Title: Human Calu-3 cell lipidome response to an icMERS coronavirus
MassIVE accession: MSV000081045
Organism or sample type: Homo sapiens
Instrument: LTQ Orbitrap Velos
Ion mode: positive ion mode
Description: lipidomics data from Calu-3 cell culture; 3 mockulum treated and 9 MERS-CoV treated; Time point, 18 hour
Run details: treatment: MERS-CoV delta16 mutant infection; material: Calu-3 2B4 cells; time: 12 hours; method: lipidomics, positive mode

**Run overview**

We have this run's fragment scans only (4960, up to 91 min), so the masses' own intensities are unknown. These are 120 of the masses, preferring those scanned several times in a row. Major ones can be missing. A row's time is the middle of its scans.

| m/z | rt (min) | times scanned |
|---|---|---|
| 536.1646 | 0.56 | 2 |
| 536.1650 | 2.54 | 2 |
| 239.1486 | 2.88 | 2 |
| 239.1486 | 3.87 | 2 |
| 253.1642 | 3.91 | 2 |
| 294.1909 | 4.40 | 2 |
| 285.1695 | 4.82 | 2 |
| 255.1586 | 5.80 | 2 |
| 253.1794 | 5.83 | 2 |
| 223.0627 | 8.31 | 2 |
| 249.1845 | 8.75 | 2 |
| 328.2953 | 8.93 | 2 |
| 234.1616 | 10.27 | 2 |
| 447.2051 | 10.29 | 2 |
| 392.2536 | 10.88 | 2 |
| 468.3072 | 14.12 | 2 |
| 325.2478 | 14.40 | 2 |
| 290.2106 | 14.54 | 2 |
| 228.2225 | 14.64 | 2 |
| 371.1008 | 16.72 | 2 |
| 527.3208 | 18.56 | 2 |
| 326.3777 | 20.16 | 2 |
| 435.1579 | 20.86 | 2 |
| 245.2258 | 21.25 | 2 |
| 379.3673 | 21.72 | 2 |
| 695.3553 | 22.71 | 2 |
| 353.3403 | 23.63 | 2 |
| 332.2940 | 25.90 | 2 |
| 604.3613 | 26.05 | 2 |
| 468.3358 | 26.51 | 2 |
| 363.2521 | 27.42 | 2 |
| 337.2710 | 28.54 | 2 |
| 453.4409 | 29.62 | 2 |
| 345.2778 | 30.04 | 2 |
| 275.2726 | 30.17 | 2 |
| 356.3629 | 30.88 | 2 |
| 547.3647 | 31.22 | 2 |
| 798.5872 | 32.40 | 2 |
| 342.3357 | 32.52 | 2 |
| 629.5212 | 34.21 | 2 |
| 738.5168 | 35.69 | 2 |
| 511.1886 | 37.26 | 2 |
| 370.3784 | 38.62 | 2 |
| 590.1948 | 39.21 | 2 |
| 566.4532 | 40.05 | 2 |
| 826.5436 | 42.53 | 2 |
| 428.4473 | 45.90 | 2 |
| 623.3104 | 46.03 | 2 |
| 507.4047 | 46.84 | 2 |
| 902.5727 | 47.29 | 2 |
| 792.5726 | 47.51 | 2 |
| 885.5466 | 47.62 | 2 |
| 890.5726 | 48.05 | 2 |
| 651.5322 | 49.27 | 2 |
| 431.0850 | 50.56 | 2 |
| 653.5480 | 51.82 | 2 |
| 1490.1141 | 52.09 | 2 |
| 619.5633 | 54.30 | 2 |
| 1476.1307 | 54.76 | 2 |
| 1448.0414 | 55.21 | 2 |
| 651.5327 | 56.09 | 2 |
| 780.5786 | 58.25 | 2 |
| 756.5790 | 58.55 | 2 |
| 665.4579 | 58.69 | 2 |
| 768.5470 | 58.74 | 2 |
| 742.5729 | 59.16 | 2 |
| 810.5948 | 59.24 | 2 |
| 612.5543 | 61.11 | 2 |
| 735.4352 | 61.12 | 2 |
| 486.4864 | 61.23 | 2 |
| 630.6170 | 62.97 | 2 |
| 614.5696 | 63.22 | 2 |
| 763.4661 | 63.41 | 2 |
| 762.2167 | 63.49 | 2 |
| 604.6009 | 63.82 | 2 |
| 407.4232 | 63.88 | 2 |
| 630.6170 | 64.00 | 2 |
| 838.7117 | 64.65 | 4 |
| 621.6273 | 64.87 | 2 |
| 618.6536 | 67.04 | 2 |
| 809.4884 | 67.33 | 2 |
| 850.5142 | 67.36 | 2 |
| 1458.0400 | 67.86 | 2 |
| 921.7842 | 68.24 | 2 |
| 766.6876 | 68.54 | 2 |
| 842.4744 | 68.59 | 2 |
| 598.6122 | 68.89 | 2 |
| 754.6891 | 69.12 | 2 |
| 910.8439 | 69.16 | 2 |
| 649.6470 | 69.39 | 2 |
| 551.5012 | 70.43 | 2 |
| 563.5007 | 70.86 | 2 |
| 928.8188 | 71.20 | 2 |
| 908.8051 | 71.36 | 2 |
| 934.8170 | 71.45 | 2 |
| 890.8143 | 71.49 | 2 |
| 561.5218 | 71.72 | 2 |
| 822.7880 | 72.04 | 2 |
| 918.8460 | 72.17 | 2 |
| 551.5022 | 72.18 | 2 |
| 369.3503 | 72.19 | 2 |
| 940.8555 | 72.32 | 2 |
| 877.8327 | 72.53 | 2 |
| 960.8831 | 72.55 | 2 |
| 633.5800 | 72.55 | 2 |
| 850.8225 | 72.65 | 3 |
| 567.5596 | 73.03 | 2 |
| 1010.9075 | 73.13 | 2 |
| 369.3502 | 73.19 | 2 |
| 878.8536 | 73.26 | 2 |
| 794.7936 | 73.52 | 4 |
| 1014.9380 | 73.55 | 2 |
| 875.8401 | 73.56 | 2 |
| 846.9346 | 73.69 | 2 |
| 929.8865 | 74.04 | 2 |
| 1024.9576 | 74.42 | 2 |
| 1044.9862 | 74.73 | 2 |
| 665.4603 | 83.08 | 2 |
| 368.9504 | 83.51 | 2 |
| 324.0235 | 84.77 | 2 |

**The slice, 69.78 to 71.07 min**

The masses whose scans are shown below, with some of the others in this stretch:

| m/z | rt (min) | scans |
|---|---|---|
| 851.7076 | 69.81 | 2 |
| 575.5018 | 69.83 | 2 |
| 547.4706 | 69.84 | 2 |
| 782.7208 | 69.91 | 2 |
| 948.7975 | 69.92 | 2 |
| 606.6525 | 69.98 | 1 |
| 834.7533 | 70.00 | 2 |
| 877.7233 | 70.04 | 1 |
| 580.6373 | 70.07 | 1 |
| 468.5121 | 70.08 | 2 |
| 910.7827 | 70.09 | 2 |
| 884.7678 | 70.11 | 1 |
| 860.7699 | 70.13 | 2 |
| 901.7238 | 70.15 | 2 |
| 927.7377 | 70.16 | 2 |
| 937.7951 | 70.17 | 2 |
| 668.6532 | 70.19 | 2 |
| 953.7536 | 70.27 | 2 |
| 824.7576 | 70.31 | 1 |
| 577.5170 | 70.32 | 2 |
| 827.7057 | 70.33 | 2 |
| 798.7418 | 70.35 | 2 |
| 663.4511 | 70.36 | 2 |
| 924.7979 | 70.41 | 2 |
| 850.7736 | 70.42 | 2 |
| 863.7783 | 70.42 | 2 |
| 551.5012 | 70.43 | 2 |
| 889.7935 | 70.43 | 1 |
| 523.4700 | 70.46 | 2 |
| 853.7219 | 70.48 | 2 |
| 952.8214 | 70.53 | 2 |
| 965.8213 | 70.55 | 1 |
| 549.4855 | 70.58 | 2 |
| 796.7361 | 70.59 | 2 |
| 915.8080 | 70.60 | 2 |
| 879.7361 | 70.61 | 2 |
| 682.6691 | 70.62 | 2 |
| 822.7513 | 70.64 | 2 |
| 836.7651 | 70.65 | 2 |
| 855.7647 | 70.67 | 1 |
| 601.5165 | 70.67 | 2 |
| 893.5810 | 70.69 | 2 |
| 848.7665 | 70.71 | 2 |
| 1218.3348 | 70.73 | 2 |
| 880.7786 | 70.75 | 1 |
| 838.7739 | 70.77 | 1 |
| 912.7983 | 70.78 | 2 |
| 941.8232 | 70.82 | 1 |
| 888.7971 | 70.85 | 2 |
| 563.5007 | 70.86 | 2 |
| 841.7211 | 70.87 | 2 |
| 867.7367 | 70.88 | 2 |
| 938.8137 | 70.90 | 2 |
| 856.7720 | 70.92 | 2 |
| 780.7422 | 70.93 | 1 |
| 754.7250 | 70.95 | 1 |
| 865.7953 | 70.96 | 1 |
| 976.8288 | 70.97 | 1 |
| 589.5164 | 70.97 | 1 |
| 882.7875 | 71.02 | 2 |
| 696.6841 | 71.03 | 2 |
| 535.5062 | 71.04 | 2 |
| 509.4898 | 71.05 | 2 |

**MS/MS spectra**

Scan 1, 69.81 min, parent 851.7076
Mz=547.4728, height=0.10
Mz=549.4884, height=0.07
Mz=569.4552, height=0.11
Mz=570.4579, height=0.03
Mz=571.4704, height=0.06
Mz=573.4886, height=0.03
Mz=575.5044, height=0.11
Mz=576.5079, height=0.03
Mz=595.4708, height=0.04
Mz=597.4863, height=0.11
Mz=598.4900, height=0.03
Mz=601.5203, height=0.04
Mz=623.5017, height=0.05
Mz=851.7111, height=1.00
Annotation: Ion C53H96NaO6+, likely [M+Na]+ of C53H96O6; structure open. Estimated probability 0.94. Class: Glycerolipids.
Assigned peaks: 575.5044 C37H67O4+; 595.4708 C37H64NaO4+; 601.5203 C39H69O4+; 623.5017 C39H68NaO4+; 851.7111 precursor

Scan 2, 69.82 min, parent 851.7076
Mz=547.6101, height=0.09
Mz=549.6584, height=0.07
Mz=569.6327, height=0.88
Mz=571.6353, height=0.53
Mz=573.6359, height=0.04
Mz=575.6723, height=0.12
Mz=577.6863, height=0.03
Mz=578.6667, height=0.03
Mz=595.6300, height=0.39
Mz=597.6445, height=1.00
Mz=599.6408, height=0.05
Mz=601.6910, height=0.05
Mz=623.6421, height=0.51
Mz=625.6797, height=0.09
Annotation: The ion is C53H96NaO6+. This scan alone may not settle the call.

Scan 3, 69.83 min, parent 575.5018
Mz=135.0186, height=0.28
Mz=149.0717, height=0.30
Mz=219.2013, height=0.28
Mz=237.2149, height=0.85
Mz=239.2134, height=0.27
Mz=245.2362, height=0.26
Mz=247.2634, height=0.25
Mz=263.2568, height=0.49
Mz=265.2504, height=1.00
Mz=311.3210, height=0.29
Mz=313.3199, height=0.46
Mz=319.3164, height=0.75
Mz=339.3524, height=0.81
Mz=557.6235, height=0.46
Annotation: Tentative composition C37H67O4+. This scan alone may not settle the call. Some main peaks are unassigned, so the spectrum may be mixed.

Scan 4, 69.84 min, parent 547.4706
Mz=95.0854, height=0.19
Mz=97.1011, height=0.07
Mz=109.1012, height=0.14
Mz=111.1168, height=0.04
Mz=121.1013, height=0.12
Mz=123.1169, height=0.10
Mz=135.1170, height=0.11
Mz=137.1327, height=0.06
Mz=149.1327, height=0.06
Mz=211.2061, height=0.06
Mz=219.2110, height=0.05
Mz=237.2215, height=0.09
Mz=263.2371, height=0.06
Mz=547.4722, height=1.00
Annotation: Ion C35H63O4+, likely [M+H-H2O]+ of C35H64O5; structure open. Estimated probability 0.92. Class: Glycerolipids.
Assigned peaks: 95.0854 C7H11+; 97.1011 C7H13+; 109.1012 C8H13+; 111.1168 C8H15+; 121.1013 C9H13+; 123.1169 C9H15+; 135.1170 C10H15+; 137.1327 C10H17+; 149.1327 C11H17+; 211.2061 C14H27O+; 219.2110 C16H27+; 237.2215 C16H29O+; 263.2371 C18H31O+; 547.4722 precursor

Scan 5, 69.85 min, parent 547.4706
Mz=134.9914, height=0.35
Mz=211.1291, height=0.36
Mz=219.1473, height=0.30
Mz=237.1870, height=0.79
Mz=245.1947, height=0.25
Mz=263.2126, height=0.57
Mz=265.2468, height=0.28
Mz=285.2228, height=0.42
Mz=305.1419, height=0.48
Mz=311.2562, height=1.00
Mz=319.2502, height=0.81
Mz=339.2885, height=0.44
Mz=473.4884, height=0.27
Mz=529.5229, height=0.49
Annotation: Tentative composition C35H63O4+. Some main peaks are unassigned, so the spectrum may be mixed.

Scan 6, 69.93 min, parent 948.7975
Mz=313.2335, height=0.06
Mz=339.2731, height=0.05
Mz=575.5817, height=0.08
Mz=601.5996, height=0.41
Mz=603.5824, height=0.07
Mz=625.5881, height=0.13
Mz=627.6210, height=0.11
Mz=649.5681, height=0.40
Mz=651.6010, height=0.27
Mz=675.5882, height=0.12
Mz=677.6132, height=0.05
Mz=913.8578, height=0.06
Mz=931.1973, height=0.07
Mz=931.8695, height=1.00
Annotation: Tentative composition C61H106NO6+.

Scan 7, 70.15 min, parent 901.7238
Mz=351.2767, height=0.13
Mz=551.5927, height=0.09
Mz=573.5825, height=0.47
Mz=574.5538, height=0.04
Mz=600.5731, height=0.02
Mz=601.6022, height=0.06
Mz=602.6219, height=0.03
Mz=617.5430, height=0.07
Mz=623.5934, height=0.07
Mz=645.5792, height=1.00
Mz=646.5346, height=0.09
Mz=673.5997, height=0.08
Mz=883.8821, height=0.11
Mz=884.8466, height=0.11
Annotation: Tentative composition C57H98NaO6+.
Assigned peaks: 645.5792 C40H78NaO4+

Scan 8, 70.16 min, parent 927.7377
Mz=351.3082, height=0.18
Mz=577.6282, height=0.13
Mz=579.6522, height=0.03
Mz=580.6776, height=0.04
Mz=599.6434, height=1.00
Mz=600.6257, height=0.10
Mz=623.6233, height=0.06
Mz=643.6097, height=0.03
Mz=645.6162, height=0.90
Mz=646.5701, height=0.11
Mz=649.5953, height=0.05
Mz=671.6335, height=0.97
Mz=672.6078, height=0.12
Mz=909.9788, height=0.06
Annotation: The ion is C59H100NaO6+. Estimated probability 0.96. Class: Glycerolipids. This scan alone may not settle the call.
Assigned peaks: 577.6282 C40H81O+; 646.5701 C45H74O2+•; 649.5953 C45H77O2+; 672.6078 C44H80O4+•

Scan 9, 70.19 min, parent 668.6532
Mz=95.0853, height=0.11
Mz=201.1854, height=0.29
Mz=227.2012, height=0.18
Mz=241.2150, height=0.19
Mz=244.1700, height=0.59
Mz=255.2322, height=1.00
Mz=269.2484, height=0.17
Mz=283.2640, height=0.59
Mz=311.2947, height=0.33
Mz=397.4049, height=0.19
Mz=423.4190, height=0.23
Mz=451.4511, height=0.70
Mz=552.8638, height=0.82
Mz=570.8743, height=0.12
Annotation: [M+NH4]+ of C42H82O4; a weak lead is 1-O-pentadecan-7-yl 12-O-pentadecan-8-yl dodecanedioate, CCCCCCCCC(CCCCCC)OC(=O)CCCCCCCCCCC(=O)OC(CCCCCCC)CCCCCCC or something close to it. Estimated probability 0.52. Class: Fatty Acyls.
Assigned peaks: 95.0853 C7H11+; 201.1854 C12H25O2+; 227.2012 C14H27O2+; 255.2322 C16H31O2+; 269.2484 C17H33O2+; 283.2640 C18H35O2+; 311.2947 C20H39O2+; 397.4049 C26H53O2+; 423.4190 C28H55O2+; 451.4511 C30H59O2+

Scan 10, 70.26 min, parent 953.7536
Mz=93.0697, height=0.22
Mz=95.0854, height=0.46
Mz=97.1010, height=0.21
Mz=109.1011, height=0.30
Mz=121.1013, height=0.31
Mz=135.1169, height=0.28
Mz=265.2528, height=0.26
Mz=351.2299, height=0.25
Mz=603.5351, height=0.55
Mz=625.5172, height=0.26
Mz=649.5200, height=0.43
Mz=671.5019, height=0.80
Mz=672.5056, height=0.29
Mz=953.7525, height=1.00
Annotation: Tentative composition C61H102NaO6+.
Assigned peaks: 93.0697 C7H9+; 95.0854 C7H11+; 97.1010 C7H13+; 109.1011 C8H13+; 121.1013 C9H13+; 135.1169 C10H15+; 265.2528 C18H33O+; 351.2299 C22H32NaO2+; 953.7525 precursor

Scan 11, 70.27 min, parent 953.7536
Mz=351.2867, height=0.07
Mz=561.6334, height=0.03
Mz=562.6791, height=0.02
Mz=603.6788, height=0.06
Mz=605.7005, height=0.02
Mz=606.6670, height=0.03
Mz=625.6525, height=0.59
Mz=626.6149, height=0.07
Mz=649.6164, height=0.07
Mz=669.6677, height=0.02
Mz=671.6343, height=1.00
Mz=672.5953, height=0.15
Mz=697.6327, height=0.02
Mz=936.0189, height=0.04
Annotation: Tentative composition C61H102NaO6+.
Assigned peaks: 351.2867 C20H40NaO3+; 603.6788 C43H87+; 625.6525 C41H85O3+; 649.6164 C42H81O4+

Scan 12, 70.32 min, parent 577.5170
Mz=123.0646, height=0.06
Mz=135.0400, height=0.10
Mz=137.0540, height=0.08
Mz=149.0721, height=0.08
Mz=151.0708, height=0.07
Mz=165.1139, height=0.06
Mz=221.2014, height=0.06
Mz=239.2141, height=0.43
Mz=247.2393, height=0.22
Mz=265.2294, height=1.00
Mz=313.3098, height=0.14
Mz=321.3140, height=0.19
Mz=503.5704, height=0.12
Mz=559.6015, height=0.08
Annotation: The ion is C37H69O4+. This scan alone may not settle the call.

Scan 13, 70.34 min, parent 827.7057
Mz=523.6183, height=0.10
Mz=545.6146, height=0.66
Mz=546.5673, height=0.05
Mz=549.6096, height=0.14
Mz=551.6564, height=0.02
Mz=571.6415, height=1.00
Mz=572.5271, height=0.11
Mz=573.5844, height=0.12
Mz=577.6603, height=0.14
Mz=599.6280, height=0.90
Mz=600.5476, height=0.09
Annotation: The ion is C51H96NaO6+. This scan alone may not settle the call.

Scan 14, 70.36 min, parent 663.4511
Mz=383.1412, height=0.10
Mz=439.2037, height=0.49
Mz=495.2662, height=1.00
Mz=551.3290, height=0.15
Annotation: [M+H]+ of C42H63O4P; probably Tris(2,4-di-tert-butylphenyl)phosphate, CC(C)(C)c1ccc(OP(=O)(Oc2ccc(C(C)(C)C)cc2C(C)(C)C)Oc2ccc(C(C)(C)C)cc2C(C)(C)C)c(C(C)(C)C)c1 or a near isomer. Estimated probability 0.83. Class: Organic phosphoric acids and derivatives.
Possible structures for C42H63O4P [M+H]+ (probability): Tris(2,4-di-tert-butylphenyl)phosphate, CC(C)(C)c1ccc(OP(=O)(Oc2ccc(C(C)(C)C)cc2C(C)(C)C)Oc2ccc(C(C)(C)C)cc2C(C)(C)C)c(C(C)(C)C)c1, p=43%; tris(3,5-ditert-butylphenyl) phosphate, CC(C)(C)c1cc(OP(=O)(Oc2cc(C(C)(C)C)cc(C(C)(C)C)c2)Oc2cc(C(C)(C)C)cc(C(C)(C)C)c2)cc(C(C)(C)C)c1, p=3%; something else, p=54%
Assigned peaks: 383.1412 C22H24O4P+; 439.2037 C26H32O4P+; 495.2662 C30H40O4P+; 551.3290 C34H48O4P+

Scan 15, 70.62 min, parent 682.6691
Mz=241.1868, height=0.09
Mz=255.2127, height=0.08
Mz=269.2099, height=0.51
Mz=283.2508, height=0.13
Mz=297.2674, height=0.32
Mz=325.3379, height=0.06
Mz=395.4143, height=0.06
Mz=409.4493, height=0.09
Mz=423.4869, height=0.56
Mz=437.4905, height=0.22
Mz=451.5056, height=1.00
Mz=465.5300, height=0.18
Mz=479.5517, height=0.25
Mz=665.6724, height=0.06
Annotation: Tentative composition C43H88NO4+.

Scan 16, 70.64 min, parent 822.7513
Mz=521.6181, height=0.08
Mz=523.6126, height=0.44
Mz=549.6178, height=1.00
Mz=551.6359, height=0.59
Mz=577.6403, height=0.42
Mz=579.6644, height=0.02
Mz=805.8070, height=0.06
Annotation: Tentative composition C51H100NO6+.

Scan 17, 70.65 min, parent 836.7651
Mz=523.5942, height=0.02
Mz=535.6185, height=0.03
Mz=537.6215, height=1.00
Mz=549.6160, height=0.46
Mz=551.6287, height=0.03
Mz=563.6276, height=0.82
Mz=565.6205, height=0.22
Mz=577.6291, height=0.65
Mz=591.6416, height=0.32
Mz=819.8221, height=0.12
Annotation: The ion is C52H102NO6+. This scan alone may not settle the call.

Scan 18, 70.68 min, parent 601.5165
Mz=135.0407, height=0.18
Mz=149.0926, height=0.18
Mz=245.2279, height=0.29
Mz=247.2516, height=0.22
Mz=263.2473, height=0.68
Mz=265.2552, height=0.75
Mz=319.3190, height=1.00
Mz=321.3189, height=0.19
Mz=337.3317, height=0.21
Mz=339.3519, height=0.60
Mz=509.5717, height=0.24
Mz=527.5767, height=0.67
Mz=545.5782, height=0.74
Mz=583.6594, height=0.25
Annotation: Tentative composition C39H69O4+. Some main peaks are unassigned, so the spectrum may be mixed.

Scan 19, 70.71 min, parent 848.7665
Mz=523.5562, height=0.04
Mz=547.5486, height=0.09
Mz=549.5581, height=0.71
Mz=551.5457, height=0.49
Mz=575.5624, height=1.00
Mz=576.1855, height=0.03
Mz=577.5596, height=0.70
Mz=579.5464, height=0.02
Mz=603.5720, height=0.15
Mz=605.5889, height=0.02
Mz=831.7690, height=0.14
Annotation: Tentative composition C53H102NO6+. This scan alone may not settle the call.

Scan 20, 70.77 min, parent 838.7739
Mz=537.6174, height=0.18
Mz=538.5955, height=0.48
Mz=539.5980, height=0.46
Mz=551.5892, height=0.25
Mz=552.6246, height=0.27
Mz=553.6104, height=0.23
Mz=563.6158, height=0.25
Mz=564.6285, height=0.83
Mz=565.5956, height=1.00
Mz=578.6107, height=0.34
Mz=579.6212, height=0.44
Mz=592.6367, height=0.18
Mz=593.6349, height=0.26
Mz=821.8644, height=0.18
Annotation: Tentative composition C52H102NO6+. The selected precursor is its M+2 isotope peak.

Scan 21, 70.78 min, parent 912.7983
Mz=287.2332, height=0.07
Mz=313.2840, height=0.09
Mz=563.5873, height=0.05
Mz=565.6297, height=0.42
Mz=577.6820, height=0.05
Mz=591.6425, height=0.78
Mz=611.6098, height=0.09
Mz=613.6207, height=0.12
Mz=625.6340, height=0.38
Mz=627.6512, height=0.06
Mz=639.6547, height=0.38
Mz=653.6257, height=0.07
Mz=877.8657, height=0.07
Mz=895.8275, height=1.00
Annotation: The ion is C58H106NO6+. Estimated probability 0.93. Class: Glycerolipids.
Assigned peaks: 565.6297 C39H81O+; 591.6425 C41H83O+; 653.6257 C45H81O2+

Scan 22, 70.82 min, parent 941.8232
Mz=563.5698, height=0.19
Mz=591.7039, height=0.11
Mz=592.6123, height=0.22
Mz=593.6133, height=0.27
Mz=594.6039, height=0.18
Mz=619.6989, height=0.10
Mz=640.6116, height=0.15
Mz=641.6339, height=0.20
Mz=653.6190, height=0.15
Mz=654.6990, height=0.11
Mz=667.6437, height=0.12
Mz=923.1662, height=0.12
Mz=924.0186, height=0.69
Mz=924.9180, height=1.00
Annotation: Tentative composition C59H109N2O6+. This ion alone may not settle the call.

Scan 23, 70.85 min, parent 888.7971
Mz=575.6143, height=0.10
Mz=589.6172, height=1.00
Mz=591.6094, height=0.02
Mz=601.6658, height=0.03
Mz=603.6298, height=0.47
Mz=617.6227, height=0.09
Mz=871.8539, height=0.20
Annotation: Tentative composition C56H106NO6+. This scan alone may not settle the call. Estimated probability 0.77.
Assigned peaks: 575.6143 C40H79O+; 617.6227 C42H81O2+

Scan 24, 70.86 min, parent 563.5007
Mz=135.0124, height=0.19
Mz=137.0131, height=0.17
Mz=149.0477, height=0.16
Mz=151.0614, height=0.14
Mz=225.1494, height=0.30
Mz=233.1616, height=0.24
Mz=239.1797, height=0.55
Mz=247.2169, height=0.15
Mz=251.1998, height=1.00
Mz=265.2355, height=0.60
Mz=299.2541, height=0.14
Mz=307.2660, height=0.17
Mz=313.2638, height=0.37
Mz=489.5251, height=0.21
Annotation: The ion is C36H67O4+. This scan alone may not settle the call.

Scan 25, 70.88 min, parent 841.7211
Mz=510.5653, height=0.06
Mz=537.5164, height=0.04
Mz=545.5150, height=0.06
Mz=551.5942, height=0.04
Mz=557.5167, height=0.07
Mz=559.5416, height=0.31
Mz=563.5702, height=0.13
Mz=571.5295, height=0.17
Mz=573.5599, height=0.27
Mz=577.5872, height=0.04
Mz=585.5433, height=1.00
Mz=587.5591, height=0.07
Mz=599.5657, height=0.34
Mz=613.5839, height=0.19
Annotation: Ion C52H98NaO6+, likely [M+Na]+ of C52H98O6; structure open. Estimated probability 0.88. Class: Glycerolipids. This scan alone may not settle the call.
Assigned peaks: 545.5150 C33H69O5+; 557.5167 C34H69O5+; 559.5416 C36H72NaO2+; 571.5295 C35H71O5+; 585.5433 C36H73O5+; 587.5591 C36H75O5+

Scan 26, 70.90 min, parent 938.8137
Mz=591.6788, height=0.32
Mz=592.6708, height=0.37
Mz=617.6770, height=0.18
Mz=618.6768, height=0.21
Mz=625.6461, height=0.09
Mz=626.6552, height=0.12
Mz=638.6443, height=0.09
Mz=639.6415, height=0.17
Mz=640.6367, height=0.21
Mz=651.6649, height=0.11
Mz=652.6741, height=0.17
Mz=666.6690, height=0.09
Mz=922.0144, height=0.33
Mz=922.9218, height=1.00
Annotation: Tentative composition C60H108NO6+.

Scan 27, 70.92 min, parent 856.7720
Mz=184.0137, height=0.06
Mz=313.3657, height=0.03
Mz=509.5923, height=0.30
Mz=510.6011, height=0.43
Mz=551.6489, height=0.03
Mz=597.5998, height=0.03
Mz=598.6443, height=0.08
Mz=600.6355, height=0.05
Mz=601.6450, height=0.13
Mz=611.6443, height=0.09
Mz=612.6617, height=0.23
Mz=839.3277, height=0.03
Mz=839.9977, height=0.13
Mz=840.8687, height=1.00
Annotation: Tentative composition C55H102NO5+. This scan alone may not settle the call.

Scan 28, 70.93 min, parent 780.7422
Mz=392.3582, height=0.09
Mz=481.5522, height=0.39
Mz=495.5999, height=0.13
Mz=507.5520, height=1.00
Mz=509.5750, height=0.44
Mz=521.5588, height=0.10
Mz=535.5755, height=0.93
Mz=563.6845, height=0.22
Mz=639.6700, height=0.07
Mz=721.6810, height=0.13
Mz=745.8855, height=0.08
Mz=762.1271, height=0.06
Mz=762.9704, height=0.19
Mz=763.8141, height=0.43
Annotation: Tentative composition C49H98NO5+.

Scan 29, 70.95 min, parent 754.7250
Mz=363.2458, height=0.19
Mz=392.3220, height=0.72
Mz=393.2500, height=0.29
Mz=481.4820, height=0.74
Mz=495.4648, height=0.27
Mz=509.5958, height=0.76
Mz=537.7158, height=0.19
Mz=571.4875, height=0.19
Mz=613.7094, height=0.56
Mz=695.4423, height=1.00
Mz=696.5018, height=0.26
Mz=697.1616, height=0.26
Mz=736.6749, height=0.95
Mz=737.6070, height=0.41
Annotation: Tentative composition C47H96NO5+. This scan alone may not settle the call.

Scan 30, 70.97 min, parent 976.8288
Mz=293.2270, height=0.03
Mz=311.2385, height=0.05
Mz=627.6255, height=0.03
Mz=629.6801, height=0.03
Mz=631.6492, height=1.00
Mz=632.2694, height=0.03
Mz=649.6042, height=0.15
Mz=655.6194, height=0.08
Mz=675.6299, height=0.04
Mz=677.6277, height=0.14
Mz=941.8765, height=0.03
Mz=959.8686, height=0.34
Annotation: The ion is C63H110NO6+. This scan alone may not settle the call.

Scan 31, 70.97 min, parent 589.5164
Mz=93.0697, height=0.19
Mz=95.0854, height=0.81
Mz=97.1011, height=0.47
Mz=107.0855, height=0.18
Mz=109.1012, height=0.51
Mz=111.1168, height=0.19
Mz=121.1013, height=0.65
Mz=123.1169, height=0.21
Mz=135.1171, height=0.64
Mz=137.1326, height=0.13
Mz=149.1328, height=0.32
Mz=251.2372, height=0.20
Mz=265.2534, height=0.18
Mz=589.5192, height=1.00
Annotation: Ion C38H69O4+, likely [M+H-H2O]+ of C38H70O5; structure open. Estimated probability 0.94. Class: Glycerolipids.
Assigned peaks: 93.0697 C7H9+; 95.0854 C7H11+; 97.1011 C7H13+; 107.0855 C8H11+; 109.1012 C8H13+; 111.1168 C8H15+; 121.1013 C9H13+; 123.1169 C9H15+; 135.1171 C10H15+; 137.1326 C10H17+; 149.1328 C11H17+; 251.2372 C17H31O+; 265.2534 C18H33O+; 589.5192 precursor

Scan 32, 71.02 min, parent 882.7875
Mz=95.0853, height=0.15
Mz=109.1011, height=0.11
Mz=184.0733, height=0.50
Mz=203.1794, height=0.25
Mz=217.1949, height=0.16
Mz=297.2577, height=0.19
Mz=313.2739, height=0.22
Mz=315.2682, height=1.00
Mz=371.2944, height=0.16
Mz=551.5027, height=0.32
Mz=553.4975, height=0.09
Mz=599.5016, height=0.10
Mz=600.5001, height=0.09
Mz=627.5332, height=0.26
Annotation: Low-mass fragments fit 109.1011 C8H13+, 95.0853 C7H11+.

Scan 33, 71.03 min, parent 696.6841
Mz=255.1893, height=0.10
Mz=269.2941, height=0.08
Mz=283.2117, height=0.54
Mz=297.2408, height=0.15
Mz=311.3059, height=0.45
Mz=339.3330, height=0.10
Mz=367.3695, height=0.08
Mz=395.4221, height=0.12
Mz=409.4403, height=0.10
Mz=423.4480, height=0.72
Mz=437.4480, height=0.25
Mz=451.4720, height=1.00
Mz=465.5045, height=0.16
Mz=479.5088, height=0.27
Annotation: Tentative composition C44H90NO4+.

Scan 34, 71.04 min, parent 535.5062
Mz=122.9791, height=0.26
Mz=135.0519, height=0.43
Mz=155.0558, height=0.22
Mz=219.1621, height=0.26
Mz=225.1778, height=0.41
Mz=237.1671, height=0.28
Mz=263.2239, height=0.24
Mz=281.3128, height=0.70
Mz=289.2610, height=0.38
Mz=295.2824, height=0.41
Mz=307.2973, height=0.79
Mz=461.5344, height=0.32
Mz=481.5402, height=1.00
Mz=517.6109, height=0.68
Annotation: Unknown.

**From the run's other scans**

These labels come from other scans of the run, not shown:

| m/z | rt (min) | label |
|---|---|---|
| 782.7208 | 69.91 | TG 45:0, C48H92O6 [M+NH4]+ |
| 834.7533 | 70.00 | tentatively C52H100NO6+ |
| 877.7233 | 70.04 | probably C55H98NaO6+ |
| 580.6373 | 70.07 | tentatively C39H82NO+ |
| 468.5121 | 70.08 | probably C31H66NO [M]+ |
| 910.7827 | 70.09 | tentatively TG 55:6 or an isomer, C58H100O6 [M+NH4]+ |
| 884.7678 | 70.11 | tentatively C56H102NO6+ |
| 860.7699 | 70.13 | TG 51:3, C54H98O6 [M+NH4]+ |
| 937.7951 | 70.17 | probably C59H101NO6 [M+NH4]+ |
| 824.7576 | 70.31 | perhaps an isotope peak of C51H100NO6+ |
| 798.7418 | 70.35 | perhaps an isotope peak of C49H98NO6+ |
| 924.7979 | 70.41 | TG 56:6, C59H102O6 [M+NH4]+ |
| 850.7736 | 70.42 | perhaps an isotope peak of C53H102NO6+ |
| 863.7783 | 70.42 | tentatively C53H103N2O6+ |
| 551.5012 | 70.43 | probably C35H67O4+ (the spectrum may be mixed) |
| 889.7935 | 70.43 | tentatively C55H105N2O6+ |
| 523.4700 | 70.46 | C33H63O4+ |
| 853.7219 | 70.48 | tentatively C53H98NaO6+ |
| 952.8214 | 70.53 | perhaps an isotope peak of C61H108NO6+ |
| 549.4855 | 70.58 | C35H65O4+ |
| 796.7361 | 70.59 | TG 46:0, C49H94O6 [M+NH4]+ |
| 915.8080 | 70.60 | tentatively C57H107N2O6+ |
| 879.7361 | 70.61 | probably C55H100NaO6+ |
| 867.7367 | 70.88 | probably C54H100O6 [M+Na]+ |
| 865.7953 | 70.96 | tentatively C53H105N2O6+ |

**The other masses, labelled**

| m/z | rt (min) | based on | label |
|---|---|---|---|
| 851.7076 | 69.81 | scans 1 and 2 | probably C53H96O6 [M+Na]+ |
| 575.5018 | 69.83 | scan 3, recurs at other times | tentatively C37H67O4+ (the spectrum may be mixed) (perhaps background, or a peak's tail) |
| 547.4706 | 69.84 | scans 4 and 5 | probably C35H64O5 [M+H-H2O]+ |
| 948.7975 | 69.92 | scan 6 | tentatively C61H106NO6+ |
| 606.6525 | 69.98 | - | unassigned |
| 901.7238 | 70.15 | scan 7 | tentatively C57H98NaO6+ |
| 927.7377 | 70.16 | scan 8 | probably C59H100NaO6+ |
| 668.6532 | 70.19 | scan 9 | tentatively 1-O-pentadecan-7-yl 12-O-pentadecan-8-yl dodecanedioate or an isomer, C42H82O4 [M+NH4]+ |
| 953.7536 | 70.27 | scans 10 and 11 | tentatively C61H102NaO6+ |
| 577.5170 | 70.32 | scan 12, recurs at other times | probably C37H69O4+ (perhaps background, or a peak's tail) |
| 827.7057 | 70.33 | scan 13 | probably C51H96NaO6+ |
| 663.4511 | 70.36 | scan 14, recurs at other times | likely Tris(2,4-di-tert-butylphenyl)phosphate or an isomer, C42H63O4P [M+H]+, usually a lab contaminant (perhaps background, or a peak's tail) |
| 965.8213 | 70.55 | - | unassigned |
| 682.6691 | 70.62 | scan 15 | tentatively C43H88NO4+ |
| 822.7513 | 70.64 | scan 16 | tentatively C51H100NO6+ |
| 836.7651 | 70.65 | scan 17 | probably C52H102NO6+ |
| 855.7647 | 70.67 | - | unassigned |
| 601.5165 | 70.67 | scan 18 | tentatively C39H69O4+ (the spectrum may be mixed) |
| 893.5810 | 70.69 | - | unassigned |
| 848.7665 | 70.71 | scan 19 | tentatively C53H102NO6+ |
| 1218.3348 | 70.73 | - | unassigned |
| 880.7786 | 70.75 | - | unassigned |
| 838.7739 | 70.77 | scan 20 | perhaps an isotope peak of C52H102NO6+ |
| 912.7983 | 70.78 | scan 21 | C58H106NO6+ |
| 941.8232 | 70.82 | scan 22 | tentatively C59H109N2O6+ |
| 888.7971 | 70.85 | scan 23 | tentatively C56H106NO6+ |
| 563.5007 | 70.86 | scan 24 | probably C36H67O4+ |
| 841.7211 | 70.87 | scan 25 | probably C52H98O6 [M+Na]+ |
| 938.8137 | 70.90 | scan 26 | tentatively C60H108NO6+ |
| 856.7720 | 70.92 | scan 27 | tentatively C55H102NO5+ |
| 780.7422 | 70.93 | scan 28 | tentatively C49H98NO5+ |
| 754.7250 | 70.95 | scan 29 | tentatively C47H96NO5+ |
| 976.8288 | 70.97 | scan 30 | probably C63H110NO6+ |
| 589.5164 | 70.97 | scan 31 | probably C38H70O5 [M+H-H2O]+ |
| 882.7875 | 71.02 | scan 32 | unassigned |
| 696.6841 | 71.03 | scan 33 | tentatively C44H90NO4+ |
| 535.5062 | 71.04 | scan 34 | unassigned |
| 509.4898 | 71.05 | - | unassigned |